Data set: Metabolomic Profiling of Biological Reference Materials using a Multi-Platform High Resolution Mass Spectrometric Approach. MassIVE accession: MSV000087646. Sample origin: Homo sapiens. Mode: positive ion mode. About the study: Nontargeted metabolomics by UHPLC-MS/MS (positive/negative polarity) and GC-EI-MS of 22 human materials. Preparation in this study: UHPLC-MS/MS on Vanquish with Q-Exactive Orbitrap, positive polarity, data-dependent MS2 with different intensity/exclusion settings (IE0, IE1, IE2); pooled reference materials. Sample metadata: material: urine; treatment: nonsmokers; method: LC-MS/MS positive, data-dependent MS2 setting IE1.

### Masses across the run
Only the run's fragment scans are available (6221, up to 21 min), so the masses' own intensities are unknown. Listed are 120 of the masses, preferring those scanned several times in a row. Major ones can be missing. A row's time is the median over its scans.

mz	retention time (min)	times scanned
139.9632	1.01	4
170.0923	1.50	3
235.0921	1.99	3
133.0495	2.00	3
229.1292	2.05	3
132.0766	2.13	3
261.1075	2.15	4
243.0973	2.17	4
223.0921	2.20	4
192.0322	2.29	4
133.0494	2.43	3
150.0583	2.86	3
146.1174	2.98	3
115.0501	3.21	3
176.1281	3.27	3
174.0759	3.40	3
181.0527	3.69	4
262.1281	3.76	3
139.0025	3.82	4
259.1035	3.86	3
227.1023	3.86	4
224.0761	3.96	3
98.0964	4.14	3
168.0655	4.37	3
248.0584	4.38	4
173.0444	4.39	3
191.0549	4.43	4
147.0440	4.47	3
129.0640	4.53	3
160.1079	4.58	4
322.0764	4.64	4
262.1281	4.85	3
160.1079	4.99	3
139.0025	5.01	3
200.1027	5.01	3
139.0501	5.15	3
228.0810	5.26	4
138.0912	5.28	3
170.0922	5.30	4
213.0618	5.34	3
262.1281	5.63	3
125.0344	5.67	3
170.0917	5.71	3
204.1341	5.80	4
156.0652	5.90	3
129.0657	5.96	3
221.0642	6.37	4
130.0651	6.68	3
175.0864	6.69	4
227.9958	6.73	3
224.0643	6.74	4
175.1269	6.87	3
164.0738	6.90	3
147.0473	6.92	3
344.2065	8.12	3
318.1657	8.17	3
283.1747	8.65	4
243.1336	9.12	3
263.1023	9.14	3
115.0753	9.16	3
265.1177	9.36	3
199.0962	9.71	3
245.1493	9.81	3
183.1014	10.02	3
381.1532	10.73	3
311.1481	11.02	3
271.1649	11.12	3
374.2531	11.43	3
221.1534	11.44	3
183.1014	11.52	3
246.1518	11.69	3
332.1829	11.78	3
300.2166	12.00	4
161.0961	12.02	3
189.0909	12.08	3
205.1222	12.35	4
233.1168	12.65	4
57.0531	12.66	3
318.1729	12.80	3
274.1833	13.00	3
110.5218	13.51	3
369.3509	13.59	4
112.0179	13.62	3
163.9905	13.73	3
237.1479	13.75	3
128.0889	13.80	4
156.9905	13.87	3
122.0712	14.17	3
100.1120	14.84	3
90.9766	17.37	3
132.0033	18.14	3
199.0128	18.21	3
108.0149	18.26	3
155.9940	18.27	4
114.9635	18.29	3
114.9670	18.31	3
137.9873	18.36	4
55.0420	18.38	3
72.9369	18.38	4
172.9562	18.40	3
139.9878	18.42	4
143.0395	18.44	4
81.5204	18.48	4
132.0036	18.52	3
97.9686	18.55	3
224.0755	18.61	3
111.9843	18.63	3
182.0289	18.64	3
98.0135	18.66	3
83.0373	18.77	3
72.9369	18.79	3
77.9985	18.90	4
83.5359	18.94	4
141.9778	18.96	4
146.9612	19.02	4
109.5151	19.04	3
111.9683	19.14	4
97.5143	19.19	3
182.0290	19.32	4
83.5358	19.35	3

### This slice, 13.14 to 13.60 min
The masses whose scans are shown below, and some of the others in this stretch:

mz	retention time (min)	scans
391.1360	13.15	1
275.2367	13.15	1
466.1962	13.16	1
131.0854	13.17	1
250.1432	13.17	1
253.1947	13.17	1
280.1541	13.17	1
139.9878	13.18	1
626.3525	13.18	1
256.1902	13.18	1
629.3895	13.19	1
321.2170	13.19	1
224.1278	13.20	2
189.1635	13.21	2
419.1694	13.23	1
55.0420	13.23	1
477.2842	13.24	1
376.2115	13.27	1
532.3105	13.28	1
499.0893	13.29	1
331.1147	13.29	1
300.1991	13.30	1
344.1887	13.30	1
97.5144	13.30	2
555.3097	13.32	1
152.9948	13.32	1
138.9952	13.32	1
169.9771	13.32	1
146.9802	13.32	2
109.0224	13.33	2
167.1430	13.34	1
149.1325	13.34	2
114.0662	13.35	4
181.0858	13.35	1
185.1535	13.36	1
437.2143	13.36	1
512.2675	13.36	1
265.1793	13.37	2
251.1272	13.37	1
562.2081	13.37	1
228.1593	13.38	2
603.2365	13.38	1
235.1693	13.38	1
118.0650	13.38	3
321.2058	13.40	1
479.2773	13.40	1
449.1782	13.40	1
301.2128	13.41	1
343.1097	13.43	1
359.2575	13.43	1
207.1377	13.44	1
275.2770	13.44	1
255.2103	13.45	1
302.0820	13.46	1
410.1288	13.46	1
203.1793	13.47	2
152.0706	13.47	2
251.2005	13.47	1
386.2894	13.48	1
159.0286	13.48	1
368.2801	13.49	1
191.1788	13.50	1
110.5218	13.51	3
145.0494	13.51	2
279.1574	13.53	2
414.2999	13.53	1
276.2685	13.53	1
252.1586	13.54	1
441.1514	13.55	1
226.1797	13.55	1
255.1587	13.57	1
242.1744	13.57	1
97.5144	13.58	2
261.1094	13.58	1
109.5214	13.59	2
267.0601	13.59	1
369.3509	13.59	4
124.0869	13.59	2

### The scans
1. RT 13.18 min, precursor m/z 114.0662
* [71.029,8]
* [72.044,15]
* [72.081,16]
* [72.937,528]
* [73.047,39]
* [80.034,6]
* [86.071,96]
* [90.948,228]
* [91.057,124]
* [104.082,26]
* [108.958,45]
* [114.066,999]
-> Best ion formula, uncertain: C4H8N3O+. The call may need more than this one scan.

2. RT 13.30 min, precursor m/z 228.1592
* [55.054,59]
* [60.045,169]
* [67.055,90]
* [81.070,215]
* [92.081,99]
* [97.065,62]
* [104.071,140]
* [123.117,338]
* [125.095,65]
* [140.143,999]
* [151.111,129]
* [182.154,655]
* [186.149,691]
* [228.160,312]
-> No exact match. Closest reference: 1-acetamido-4-methylcyclohexane-1-carboxylic acid, CC(=O)NC1(C(=O)O)CCC(C)CC1 ([M+H]+ 200.1281), shifted by +28.0313 (+C2H4). Formula C12H21NO3, [M+H]+. Treat the relationship as a lead only.

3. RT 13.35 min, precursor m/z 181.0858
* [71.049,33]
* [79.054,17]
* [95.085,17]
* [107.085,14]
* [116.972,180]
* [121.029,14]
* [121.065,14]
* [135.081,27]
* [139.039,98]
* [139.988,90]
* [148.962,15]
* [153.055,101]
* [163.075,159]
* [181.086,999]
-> Composition C10H13O3+; not identified further. Estimated probability 1.00.

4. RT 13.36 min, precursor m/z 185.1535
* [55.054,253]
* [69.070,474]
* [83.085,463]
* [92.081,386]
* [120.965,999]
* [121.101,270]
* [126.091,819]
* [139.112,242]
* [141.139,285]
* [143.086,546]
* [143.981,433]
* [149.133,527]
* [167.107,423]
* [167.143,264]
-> Composition C11H21O2+; not identified further.

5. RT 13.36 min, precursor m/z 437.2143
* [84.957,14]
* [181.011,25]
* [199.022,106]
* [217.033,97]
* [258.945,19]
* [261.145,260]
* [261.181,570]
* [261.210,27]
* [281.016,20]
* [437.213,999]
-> Ion C21H34NaO8+, likely [M+Na]+ of C21H34O8; structure open.

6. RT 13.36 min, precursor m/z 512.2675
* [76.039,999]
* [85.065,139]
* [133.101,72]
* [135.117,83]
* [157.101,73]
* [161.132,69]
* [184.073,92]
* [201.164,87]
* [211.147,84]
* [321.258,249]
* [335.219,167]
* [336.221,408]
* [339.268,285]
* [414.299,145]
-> Best ion formula, uncertain: C26H42NO7S+. Estimated probability 0.65. Likely class: Steroids and steroid derivatives.

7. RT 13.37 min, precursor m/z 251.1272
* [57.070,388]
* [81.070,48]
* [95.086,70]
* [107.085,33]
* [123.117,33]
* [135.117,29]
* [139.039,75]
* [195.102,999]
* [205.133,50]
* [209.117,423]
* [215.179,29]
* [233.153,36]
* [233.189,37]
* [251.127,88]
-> Ion C14H19O4+, likely [M+H]+ of C14H18O4; structure open. Estimated probability 0.91.

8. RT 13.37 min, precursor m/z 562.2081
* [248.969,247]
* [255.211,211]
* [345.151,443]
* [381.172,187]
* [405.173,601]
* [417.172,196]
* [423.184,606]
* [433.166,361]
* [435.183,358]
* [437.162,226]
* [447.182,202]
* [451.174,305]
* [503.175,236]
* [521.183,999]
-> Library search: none. Tentative formulas, best first: C28H36NO9S+ 0.09. Precursor loses C5H7NO3 to 433.166.

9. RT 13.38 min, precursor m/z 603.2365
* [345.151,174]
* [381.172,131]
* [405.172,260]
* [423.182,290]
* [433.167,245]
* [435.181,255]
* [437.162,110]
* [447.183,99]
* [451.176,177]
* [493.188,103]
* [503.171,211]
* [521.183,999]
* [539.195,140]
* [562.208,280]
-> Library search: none. No confident formula.

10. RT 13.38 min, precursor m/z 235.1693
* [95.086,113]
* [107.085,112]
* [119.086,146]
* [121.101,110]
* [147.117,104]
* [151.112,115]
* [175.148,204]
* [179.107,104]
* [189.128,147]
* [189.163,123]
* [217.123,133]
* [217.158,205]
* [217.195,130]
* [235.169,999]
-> Composition C15H23O2+; not identified further. Estimated probability 1.00.
Candidates for C15H22O2 [M+H]+, with the chance of each: Valerenic acid, CC(=CC1CCC(C)C2CCC(C)=C12)C(=O)O, p=0.23; something else, p=0.77

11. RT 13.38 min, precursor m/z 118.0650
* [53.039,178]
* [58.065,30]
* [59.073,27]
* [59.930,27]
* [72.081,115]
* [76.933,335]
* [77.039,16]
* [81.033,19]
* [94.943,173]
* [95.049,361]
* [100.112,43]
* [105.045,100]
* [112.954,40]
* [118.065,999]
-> Composition C8H8N+; not identified further.

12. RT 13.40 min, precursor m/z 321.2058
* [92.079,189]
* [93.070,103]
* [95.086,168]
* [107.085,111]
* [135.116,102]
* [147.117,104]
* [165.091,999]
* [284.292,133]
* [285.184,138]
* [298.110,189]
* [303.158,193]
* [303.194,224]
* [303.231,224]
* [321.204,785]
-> Tentatively 5'-Carboxy-alpha-chromanol, Cc1c(C)c2c(c(C)c1O)CCC(C)(CCCC(C)C(=O)O)O2 (C19H28O4, [M+H]+). Estimated probability 0.52.
Candidates for C19H28O4 [M+H]+, with the chance of each: 5'-Carboxy-alpha-chromanol, Cc1c(C)c2c(c(C)c1O)CCC(C)(CCCC(C)C(=O)O)O2, p=0.52; Cc1c(C)c2c(c(C)c1O)CCC(C)(CCC(=O)OC(C)C)O2, p=0.05; something else, p=0.43

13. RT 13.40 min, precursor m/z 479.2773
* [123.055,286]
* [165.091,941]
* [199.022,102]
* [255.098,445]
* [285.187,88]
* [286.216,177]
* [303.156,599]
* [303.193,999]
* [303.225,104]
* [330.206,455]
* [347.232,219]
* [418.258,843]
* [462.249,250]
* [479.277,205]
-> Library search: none. No confident formula. Low-mass fragments fit 123.055 C6H7N2O+.

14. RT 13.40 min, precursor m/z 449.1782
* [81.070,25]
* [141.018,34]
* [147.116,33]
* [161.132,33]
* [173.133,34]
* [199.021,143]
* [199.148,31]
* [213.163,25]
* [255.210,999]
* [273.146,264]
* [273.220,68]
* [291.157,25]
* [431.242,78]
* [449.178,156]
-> Best ion formula, uncertain: C21H30NaO9+. Estimated probability 0.73.

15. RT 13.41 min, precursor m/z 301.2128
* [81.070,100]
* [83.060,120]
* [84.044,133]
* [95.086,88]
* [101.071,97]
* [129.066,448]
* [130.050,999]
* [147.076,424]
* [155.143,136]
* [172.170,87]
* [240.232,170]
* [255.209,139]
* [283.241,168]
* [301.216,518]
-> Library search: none. No confident formula. Low-mass fragments fit 155.143 C10H19O+, 147.076 C5H11N2O3+, 130.050 C5H8NO3+, 129.066 C5H9N2O2+, 84.044 C4H6NO+.

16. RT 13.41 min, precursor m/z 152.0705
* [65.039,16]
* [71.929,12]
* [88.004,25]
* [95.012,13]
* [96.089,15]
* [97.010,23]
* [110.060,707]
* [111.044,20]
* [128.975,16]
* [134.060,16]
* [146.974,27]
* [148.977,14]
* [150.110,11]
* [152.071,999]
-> Ion C8H10NO2+, likely [M+H]+ of C8H9NO2; structure open. Estimated probability 0.85.
Candidates for C8H9NO2 [M+H]+, with the chance of each: Acetaminophen, CC(=O)Nc1ccc(O)cc1, p=0.10; (3-methyl-2-pyridinyl) acetate, CC(=O)Oc1ncccc1C, p=0.03; something else, p=0.87

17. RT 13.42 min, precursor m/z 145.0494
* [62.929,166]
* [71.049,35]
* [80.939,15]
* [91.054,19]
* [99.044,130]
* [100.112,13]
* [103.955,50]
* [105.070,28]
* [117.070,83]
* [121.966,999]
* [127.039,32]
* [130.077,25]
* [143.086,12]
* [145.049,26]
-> Composition C6H9O4+; not identified further. A better scan would help confirm this. Much of the strong signal is not assigned to this ion.

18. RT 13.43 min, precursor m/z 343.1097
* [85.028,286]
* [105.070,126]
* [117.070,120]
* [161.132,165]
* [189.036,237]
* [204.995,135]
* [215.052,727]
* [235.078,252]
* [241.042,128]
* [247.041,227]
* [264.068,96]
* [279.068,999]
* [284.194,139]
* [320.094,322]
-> Likely iron adduct ion: FeC17H23N2O2+. Estimated probability 0.78.

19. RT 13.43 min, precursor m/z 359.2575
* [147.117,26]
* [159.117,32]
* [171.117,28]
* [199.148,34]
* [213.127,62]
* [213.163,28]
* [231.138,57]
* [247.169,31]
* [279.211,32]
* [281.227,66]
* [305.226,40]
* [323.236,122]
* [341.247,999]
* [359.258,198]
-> Composition C23H35O3+; not identified further. Estimated probability 1.00.

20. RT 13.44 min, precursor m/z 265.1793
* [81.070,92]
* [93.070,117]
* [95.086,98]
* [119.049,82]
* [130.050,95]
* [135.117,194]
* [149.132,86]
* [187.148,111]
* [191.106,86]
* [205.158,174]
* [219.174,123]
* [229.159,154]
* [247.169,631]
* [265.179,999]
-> Composition C16H25O3+; not identified further. Estimated probability 1.00.

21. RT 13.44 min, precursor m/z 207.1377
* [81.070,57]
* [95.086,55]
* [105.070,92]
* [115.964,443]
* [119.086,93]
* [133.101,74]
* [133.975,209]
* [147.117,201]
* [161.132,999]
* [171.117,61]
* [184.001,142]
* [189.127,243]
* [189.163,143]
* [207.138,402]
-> Composition C13H19O2+; not identified further. Estimated probability 0.99.

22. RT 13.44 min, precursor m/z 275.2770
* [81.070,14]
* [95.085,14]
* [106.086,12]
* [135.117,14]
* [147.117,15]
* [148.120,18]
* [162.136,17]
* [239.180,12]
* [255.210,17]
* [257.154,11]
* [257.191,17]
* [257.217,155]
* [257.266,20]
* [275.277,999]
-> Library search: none. No confident formula. Precursor loses H2O to 257.266.

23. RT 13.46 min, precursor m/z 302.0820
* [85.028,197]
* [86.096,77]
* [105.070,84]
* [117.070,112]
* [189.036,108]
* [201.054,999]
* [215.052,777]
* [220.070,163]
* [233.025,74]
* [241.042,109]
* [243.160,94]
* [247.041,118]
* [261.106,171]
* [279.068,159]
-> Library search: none. No confident formula. Low-mass fragments fit 117.070 C9H9+, 105.070 C8H9+, 86.096 C5H12N+, 85.028 C4H5O2+.

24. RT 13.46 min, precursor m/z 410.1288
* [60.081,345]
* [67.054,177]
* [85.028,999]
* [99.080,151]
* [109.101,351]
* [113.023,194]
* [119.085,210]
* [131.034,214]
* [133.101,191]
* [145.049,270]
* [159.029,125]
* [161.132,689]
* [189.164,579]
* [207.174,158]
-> Best ion formula, uncertain: C15H24NO12+. Estimated probability 0.57.

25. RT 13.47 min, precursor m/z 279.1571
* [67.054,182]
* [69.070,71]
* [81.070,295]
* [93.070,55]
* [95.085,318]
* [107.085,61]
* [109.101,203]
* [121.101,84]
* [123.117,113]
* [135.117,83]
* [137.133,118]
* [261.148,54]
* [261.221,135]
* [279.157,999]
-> Best ion formula, uncertain: C14H24NaO4+. This ion alone may not settle the call. Estimated probability 0.87.

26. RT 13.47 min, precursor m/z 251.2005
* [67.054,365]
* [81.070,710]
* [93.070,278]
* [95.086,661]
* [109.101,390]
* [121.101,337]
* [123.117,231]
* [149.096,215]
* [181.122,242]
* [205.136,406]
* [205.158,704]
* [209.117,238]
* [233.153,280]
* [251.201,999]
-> Composition C16H27O2+; not identified further. Estimated probability 1.00.

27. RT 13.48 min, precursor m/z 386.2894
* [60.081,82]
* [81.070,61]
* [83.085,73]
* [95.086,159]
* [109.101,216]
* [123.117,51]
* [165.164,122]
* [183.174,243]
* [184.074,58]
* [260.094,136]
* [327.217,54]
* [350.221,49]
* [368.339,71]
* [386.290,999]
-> Composition C21H40NO5+; not identified further. Estimated probability 0.94.
Candidates for C21H36O5 [M+NH4]+, with the chance of each: Carboprost, CCCCCC(C)(O)C=CC1C(O)CC(O)C1CC=CCCCC(=O)O, p=0.13; something else, p=0.87

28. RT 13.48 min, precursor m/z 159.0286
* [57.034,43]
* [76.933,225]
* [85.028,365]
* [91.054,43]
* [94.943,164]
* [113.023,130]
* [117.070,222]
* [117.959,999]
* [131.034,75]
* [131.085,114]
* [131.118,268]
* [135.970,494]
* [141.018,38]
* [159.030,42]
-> Best ion formula, uncertain: C6H7O5+. Much of the strong signal is not assigned to this ion.

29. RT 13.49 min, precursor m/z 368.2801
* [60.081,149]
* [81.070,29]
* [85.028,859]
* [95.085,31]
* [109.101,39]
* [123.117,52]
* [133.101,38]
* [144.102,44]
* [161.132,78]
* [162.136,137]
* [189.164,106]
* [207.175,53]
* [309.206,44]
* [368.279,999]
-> Fragments are those of a acylcarnitine. Mass fits CAR 14:2, C21H37NO4, as [M+H]+.

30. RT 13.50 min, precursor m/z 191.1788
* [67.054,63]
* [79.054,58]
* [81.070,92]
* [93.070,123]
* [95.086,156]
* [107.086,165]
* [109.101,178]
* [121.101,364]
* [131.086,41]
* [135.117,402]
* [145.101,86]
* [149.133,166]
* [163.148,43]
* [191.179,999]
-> Composition C14H23+; not identified further. Estimated probability 1.00.

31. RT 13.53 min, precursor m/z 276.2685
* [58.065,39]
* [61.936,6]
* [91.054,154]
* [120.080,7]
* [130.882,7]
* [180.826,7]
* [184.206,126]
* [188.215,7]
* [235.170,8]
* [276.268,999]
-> Composition C19H34N+; not identified further. Estimated probability 1.00.

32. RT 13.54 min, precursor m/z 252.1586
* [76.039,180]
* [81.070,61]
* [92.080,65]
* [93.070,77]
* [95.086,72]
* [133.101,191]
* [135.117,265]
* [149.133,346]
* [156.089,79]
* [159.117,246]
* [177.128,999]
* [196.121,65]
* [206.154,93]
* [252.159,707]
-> Composition C14H22NO3+; not identified further. Estimated probability 0.99.

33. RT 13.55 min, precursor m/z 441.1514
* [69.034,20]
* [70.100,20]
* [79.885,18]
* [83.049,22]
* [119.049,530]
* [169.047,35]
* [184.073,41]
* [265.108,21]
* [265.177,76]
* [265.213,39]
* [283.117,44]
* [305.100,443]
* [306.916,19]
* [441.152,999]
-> Ion C22H26NaO8+, likely [M+Na]+ of C22H26O8; structure open. Estimated probability 0.95.

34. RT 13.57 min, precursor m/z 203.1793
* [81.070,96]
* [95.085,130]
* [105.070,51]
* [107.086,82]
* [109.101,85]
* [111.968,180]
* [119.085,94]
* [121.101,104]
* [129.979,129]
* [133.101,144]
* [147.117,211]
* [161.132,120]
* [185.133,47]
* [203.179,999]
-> Composition C15H23+; not identified further. Estimated probability 1.00.

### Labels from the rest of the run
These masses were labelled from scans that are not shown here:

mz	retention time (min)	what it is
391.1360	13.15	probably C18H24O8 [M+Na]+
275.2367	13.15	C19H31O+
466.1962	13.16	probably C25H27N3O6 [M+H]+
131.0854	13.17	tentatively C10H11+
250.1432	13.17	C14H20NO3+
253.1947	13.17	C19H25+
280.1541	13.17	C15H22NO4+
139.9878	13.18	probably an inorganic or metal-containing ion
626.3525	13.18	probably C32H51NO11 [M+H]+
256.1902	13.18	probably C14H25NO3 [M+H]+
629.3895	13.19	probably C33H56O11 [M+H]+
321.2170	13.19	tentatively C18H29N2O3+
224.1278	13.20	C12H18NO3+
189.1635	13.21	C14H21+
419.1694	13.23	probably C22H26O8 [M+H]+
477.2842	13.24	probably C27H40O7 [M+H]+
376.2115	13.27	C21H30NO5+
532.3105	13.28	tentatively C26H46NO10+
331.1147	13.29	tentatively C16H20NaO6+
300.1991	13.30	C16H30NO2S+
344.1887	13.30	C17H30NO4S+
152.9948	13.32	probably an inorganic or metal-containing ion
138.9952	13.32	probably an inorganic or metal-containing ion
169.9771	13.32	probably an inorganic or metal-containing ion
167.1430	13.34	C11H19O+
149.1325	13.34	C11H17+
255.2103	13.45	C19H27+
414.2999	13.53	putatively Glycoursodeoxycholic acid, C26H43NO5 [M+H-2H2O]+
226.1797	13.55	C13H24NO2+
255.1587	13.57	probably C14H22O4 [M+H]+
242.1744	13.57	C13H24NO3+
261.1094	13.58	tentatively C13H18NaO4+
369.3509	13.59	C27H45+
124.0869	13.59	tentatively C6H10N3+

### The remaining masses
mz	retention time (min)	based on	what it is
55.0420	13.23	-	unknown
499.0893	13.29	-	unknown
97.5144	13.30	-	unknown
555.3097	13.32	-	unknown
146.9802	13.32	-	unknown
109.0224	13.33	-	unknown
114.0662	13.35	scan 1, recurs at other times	tentatively C4H8N3O+ (perhaps background, or a peak's tail)
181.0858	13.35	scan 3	C10H13O3+
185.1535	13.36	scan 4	probably C11H21O2+
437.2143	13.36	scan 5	probably C21H34O8 [M+Na]+
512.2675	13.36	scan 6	tentatively C26H42NO7S+
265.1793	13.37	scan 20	C16H25O3+
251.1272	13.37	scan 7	probably C14H18O4 [M+H]+
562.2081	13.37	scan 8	unknown
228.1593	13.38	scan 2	probably C12H21NO3 [M+H]+
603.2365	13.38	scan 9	unknown
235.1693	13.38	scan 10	C15H23O2+
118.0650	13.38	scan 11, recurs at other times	probably C8H8N+ (perhaps background, or a peak's tail)
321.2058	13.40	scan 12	tentatively 5'-Carboxy-alpha-chromanol, C19H28O4 [M+H]+
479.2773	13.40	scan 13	unknown
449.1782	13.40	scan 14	tentatively C21H30NaO9+
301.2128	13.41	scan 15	unknown
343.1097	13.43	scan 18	probably an iron adduct ion
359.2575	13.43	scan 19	C23H35O3+
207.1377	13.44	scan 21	C13H19O2+
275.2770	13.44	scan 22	unknown
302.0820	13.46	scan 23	unknown
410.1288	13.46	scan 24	tentatively C15H24NO12+
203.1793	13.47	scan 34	C15H23+
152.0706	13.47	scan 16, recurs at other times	probably C8H9NO2 [M+H]+ (perhaps background, or a peak's tail)
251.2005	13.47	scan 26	C16H27O2+
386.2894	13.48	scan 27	C21H40NO5+
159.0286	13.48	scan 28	tentatively C6H7O5+ (the spectrum may be mixed)
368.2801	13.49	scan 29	CAR 14:2, C21H37NO4 [M+H]+
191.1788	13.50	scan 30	C14H23+
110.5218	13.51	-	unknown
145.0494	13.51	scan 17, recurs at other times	probably C6H9O4+ (the spectrum may be mixed) (perhaps background, or a peak's tail)
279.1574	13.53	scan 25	tentatively C14H24NaO4+
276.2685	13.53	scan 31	C19H34N+
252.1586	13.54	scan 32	C14H22NO3+
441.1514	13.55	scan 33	probably C22H26O8 [M+Na]+
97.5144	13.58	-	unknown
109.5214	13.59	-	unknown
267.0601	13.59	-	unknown